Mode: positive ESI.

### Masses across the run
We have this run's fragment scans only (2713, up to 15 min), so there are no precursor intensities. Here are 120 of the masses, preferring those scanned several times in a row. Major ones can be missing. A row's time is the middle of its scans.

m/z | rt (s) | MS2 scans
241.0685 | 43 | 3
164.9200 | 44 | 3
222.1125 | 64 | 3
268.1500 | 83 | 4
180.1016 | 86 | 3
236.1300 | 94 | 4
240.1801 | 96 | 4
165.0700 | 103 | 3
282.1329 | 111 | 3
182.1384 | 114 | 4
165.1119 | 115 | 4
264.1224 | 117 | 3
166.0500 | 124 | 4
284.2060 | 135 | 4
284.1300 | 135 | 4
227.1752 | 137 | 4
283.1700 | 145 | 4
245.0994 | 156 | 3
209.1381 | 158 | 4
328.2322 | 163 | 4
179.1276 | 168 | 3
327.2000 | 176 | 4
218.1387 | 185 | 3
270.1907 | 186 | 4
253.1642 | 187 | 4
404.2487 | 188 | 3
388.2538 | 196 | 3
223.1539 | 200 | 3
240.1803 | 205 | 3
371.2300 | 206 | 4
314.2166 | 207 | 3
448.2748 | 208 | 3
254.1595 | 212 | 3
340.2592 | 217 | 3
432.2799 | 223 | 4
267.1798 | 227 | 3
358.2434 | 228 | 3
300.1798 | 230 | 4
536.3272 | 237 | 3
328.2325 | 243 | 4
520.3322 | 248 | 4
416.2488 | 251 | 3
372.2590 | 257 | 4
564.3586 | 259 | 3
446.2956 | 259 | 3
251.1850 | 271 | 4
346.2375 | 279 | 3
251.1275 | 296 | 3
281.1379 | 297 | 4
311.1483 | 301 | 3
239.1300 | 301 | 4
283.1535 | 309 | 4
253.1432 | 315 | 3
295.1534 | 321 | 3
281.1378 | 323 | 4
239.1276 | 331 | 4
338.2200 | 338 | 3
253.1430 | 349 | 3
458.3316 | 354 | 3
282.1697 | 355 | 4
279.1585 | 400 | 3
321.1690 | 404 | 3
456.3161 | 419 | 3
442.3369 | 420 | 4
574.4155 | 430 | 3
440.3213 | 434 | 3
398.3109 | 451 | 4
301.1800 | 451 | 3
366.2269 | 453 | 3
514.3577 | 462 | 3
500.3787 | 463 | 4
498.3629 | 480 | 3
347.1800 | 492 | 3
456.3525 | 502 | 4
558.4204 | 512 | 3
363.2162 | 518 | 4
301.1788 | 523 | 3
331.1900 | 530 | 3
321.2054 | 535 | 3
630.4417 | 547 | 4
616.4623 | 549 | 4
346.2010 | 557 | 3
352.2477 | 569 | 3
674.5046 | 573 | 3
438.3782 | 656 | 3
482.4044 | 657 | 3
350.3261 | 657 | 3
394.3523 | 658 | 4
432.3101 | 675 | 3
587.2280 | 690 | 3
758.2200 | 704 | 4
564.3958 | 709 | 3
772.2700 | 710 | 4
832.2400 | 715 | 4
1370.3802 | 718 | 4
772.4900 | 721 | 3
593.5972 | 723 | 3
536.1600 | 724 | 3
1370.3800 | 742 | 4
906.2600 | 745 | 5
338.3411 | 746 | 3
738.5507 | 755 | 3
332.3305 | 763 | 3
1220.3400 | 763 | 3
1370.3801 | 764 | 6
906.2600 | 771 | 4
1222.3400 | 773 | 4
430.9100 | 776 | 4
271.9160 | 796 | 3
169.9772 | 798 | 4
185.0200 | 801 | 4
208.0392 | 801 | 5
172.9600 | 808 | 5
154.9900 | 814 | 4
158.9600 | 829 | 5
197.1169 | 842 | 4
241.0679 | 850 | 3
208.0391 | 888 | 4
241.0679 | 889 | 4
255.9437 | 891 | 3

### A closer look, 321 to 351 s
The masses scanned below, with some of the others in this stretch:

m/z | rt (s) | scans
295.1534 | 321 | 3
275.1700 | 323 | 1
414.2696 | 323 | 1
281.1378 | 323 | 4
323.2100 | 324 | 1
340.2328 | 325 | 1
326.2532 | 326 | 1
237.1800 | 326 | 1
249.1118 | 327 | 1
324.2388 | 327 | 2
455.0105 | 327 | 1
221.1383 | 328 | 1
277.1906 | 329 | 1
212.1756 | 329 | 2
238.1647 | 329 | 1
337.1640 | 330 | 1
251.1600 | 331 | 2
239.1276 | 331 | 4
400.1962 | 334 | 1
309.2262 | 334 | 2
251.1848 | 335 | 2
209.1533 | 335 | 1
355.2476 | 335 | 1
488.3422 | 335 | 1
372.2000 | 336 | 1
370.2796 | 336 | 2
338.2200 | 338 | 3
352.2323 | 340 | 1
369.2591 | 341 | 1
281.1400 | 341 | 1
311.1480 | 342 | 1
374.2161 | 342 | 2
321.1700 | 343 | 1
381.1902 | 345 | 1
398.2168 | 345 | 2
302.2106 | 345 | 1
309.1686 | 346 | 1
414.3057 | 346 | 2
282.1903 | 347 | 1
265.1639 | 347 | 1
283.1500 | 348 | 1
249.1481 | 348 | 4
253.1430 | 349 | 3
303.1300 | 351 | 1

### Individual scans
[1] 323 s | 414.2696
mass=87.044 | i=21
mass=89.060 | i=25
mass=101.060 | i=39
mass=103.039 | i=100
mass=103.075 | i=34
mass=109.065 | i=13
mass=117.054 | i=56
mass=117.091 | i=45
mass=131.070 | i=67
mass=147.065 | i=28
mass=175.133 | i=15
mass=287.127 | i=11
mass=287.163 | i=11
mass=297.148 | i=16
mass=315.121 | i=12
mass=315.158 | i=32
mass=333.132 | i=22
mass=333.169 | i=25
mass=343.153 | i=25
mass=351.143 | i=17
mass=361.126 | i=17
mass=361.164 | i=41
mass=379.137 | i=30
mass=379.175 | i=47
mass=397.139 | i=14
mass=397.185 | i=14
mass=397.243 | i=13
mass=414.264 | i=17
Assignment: Ion C18H40NO9+, likely [M+NH4]+ of C18H36O9; structure open. Likely class: Carboxylic acids and derivatives.

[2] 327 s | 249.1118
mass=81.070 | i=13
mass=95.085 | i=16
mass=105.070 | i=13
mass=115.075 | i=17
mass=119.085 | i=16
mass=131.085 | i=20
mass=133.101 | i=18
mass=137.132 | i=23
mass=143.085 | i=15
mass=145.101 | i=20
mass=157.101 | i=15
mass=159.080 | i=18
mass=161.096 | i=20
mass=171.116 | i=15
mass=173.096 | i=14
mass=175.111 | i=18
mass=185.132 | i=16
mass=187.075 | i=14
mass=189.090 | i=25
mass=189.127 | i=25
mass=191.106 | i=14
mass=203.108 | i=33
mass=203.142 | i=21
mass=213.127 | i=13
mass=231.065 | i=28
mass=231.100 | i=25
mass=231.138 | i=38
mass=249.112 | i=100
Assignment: Composition C14H17O4+; not identified further.

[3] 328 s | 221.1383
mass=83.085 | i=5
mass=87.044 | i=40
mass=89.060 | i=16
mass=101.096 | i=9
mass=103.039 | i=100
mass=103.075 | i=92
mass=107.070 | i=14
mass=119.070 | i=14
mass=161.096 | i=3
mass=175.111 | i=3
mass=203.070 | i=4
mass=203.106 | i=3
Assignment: Ion C10H21O5+, likely [M+H]+ of C10H20O5; structure open.
Chance of each structure for C10H20O5 [M+H]+: 2-[2-(2-butoxyethoxy)ethoxy]acetic acid, CCCCOCCOCCOCC(=O)O (34%); not listed (66%)

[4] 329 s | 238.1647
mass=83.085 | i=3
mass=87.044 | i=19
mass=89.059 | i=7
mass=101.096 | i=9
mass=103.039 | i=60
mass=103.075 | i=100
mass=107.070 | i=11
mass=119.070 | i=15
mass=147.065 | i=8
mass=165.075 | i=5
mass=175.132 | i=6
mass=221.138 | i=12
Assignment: Elutes with scan 3, and the two masses fit one molecule, C10H20O5, as [M+H]+ there and [M+NH4]+ here. The ion is then C10H24NO5+.

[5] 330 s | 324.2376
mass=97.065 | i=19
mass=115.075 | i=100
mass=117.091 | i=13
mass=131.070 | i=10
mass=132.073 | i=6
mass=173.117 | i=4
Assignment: Ion C15H34NO6+, likely [M+NH4]+ of C15H30O6; structure open.

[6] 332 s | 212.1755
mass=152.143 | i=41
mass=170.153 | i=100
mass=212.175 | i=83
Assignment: Ion C11H22N3O+, likely [M+H]+ of C11H21N3O; structure open.

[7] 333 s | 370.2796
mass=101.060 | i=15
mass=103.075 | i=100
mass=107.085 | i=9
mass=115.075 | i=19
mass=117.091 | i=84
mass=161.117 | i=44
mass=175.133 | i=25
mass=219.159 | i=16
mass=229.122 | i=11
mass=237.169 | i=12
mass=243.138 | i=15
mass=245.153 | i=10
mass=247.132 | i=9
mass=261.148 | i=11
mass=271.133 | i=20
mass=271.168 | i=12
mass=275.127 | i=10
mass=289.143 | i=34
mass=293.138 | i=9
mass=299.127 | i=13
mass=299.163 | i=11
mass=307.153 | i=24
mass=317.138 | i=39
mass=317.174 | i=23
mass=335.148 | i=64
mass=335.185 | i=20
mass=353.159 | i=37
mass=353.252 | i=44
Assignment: Ion C17H40NO7+, likely [M+NH4]+ of C17H36O7; structure open.

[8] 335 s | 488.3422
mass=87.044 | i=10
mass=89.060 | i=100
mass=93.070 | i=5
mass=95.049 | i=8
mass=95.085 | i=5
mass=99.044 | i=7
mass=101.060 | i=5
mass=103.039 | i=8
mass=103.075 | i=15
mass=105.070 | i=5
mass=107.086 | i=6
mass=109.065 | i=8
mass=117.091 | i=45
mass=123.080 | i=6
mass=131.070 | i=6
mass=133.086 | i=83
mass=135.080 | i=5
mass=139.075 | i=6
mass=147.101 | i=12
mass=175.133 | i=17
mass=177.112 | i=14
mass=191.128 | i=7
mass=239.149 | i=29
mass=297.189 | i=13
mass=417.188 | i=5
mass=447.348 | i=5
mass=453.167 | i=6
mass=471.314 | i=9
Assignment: Ion C22H50NO10+, likely [M+NH4]+ of C22H46O10; structure open. Likely class: Organooxygen compounds.
Chance of each structure for C22H46O10 [M+NH4]+: CC(CO)OCC(C)OCC(C)OCC(C)OCCOCCOCCOCCOCCO (in silico) (16%); CC(O)COC(C)COC(C)COC(C)COCCOCCOCCOCCOCCO (in silico) (3%); not listed (81%)

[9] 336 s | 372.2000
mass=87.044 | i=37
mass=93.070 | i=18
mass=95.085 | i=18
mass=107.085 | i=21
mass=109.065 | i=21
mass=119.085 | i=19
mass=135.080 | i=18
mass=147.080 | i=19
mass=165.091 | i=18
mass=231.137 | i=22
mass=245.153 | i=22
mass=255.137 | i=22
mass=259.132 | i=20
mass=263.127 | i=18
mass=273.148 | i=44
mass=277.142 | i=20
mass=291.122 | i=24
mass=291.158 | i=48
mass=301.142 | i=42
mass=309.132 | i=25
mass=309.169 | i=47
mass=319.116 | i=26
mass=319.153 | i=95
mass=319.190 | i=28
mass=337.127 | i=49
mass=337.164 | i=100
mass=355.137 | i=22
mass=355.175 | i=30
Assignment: Ion C18H30NO7+, likely [M+NH4]+ of C18H26O7; structure open.

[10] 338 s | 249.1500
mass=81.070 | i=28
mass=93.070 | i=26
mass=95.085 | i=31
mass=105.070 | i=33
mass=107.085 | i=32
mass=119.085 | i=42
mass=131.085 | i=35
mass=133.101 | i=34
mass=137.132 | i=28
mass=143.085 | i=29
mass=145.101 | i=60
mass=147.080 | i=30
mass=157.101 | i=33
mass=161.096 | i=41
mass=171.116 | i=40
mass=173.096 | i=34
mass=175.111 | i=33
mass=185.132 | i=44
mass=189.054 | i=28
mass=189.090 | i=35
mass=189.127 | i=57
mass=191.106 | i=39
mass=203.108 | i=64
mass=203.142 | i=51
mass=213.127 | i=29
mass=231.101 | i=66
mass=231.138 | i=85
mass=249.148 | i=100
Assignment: Mass differences fit C2H6O to 203.108. By mass alone: 171.116 C13H15+, 157.101 C12H13+, 131.085 C10H11+, 119.085 C9H11+, 105.070 C8H9+.

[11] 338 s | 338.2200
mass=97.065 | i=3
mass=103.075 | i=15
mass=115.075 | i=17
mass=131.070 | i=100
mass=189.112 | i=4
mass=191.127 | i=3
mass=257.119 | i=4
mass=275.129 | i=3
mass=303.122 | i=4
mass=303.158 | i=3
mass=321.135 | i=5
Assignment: By mass alone: 131.070 C6H11O3+, 115.075 C6H11O2+, 103.075 C5H11O2+.

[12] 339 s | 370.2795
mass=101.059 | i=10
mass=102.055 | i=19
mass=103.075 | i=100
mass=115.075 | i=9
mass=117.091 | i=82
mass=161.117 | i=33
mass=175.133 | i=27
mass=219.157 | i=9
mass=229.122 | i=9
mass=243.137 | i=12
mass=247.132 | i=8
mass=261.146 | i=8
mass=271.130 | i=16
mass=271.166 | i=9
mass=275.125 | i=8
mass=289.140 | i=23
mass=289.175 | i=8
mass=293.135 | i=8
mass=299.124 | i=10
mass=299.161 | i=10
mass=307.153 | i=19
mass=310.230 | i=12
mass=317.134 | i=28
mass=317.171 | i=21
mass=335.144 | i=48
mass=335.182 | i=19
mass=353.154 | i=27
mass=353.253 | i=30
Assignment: Ion C17H40NO7+, likely [M+NH4]+ of C17H36O7; structure open.

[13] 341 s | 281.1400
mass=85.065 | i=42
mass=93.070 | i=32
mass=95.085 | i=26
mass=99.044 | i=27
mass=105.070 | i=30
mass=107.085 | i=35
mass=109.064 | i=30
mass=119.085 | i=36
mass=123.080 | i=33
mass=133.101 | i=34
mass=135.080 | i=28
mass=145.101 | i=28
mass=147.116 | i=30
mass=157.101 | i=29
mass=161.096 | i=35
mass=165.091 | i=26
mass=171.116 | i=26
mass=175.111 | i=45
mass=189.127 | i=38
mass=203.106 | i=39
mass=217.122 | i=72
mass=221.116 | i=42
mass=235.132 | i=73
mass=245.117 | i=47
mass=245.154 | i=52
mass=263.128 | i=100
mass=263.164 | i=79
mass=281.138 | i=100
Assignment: By mass alone: 123.080 C8H11O+, 119.085 C9H11+, 107.085 C8H11+, 93.070 C7H9+, 85.065 C5H9O+.

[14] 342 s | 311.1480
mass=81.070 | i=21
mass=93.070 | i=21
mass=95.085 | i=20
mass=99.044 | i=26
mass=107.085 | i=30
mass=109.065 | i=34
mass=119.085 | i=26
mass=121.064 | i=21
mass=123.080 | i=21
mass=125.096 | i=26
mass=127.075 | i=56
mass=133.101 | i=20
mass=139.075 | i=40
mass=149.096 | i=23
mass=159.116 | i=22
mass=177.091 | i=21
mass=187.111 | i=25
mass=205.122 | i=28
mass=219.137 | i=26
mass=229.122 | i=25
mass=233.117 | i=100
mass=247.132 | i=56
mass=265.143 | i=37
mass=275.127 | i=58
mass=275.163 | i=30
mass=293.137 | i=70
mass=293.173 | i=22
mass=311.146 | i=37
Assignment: Composition C16H23O6+; not identified further.

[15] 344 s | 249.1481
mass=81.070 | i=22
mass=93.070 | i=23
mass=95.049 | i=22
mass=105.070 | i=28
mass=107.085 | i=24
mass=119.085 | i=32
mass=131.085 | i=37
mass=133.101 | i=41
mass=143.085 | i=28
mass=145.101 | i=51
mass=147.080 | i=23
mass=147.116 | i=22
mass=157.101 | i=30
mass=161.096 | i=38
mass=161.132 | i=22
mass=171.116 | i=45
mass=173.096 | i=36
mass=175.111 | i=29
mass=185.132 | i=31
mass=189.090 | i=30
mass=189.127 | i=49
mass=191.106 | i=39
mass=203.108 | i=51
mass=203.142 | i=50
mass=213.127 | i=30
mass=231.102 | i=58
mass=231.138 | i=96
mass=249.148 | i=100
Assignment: Ion C15H21O3+, likely [M+H]+ of C15H20O3; structure open.
Chance of each structure for C15H20O3 [M+H]+: parthenolide, C=C1C(=O)OC2C1CCC(C)=CCCC1(C)OC21 (44%); C=C1C(=O)OC2CC(C)C(CCC(C)=O)=CCC12 (5%); C=C1C(=O)OC2CC3(C)C(CCC(C)=O)C3CC12 (4%); not listed (47%)

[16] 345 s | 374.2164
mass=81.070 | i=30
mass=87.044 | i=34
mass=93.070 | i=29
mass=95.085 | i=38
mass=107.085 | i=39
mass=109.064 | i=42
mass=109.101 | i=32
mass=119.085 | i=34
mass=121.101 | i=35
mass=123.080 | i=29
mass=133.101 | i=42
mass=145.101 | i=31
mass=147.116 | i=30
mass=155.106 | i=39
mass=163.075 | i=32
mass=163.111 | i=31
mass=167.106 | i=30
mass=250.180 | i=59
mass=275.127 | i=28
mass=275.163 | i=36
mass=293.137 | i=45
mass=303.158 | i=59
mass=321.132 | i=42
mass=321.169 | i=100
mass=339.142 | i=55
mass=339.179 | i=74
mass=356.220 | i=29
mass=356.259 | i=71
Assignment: Best ion formula, uncertain: C18H32NO7+. Another ion of the same compound would help confirm this.

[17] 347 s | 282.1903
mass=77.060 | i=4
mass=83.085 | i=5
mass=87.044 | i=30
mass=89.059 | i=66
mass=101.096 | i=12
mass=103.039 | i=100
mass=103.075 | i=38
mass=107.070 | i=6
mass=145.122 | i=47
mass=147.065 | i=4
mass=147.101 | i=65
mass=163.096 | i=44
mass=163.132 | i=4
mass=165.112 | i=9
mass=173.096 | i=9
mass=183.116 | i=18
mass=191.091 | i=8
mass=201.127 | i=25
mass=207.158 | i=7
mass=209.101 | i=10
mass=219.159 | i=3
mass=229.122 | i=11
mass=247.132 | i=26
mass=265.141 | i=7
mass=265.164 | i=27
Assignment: [M+NH4]+ of C12H24O6; best candidate, uncertain: 2-[2-[2-(2-butoxyethoxy)ethoxy]ethoxy]acetic acid, CCCCOCCOCCOCCOCC(=O)O. Likely class: Carboxylic acids and derivatives.
Chance of each structure for C12H24O6 [M+NH4]+: 2-[2-[2-(2-butoxyethoxy)ethoxy]ethoxy]acetic acid, CCCCOCCOCCOCCOCC(=O)O (50%); not listed (50%)

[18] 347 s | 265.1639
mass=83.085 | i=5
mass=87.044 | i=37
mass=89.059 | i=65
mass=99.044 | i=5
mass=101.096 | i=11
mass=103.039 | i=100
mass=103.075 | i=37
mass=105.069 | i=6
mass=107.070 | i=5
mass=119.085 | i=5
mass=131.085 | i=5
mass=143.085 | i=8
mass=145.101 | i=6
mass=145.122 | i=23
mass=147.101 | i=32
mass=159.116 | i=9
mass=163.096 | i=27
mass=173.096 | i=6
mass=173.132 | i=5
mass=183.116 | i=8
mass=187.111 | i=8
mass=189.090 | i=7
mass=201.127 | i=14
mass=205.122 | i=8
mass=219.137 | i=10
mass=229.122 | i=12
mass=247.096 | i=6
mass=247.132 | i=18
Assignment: Appears at about the same time as scan 17, and the two masses fit one molecule, C12H24O6, as [M+NH4]+ there and [M+H]+ here. That would make the ion C12H25O6+.
Chance of each structure for C12H24O6 [M+H]+: 2-[2-[2-(2-butoxyethoxy)ethoxy]ethoxy]acetic acid, CCCCOCCOCCOCCOCC(=O)O (18%); not listed (82%)

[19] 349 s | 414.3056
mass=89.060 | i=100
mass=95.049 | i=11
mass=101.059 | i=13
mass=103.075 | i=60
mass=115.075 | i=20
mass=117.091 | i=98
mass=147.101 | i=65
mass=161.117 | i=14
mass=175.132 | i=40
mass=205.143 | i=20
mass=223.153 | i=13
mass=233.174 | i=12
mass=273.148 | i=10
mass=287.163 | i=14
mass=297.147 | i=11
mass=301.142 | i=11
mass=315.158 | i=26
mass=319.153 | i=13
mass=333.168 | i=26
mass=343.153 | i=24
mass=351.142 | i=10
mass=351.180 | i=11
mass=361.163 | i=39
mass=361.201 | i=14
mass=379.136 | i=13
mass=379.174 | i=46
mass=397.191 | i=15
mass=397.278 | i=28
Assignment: Ion C19H44NO8+, likely [M+NH4]+ of C19H40O8; structure open. Likely class: Organooxygen compounds.
Chance of each structure for C19H40O8 [M+NH4]+: OCCCOCCCOCCCOCCCOCCCOCCOCCO (in silico) (10%); not listed (90%)

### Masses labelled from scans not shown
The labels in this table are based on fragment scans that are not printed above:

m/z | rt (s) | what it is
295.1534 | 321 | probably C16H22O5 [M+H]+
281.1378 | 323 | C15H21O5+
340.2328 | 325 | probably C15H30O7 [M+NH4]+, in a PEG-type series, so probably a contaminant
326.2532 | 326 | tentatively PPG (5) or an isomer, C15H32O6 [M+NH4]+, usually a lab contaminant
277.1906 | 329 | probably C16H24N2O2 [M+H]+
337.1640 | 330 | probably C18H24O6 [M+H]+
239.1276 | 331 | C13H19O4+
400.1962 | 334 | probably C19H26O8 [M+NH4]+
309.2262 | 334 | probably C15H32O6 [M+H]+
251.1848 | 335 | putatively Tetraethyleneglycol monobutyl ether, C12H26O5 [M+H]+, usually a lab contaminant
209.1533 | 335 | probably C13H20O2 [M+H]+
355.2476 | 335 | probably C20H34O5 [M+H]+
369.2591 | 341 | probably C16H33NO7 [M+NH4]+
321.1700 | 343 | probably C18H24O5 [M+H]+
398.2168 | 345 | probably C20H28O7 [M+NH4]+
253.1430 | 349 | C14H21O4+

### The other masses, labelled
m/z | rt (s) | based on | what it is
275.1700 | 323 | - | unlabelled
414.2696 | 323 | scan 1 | probably C18H36O9 [M+NH4]+
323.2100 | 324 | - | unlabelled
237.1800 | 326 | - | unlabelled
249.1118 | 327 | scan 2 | C14H17O4+
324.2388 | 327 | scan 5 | probably C15H30O6 [M+NH4]+
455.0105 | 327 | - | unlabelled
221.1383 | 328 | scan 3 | probably C10H20O5 [M+H]+
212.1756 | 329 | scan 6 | probably C11H21N3O [M+H]+
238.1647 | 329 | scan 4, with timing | probably [M+NH4]+ of the molecule that gives 221.1383 (C10H20O5)
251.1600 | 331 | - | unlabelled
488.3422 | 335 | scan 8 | probably C22H46O10 [M+NH4]+
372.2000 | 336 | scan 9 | probably C18H26O7 [M+NH4]+
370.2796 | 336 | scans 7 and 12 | probably C17H36O7 [M+NH4]+, in a PEG-type series, so probably a contaminant
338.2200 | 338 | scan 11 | unlabelled
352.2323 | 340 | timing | probably [M+H]+ of the molecule that gives 369.2591 (C16H33NO7)
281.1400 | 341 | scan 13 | unlabelled
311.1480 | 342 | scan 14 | C16H23O6+
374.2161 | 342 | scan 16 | tentatively C18H32NO7+
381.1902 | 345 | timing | probably [M+H]+ of the molecule that gives 398.2168 (C20H28O7)
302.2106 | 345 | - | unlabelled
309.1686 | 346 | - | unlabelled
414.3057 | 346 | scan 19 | probably C19H40O8 [M+NH4]+, in a PEG-type series, so probably a contaminant
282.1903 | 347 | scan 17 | tentatively 2-[2-[2-(2-butoxyethoxy)ethoxy]ethoxy]acetic acid, C12H24O6 [M+NH4]+, usually a lab contaminant
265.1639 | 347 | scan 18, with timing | probably [M+H]+ of the molecule that gives 282.1903 (C12H24O6), usually a lab contaminant
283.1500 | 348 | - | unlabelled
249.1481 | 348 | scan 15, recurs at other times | probably C15H20O3 [M+H]+ (perhaps background, or a peak's tail)
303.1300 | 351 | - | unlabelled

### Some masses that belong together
- At 328 s, 2 masses probably come from one molecule, C10H20O5: 221.1383 [M+H]+ and 238.1647 [M+NH4]+.
- At 341 s, 2 masses probably come from one molecule, C16H33NO7: 369.2591 [M+NH4]+ and 352.2323 [M+H]+.
- At 345 s, 2 masses probably come from one molecule, C20H28O7: 398.2168 [M+NH4]+ and 381.1902 [M+H]+.
- At 347 s, 2 masses probably come from one molecule, tentatively 2-[2-[2-(2-butoxyethoxy)ethoxy]ethoxy]acetic acid (C12H24O6), usually a lab contaminant: 282.1903 [M+NH4]+ and 265.1639 [M+H]+.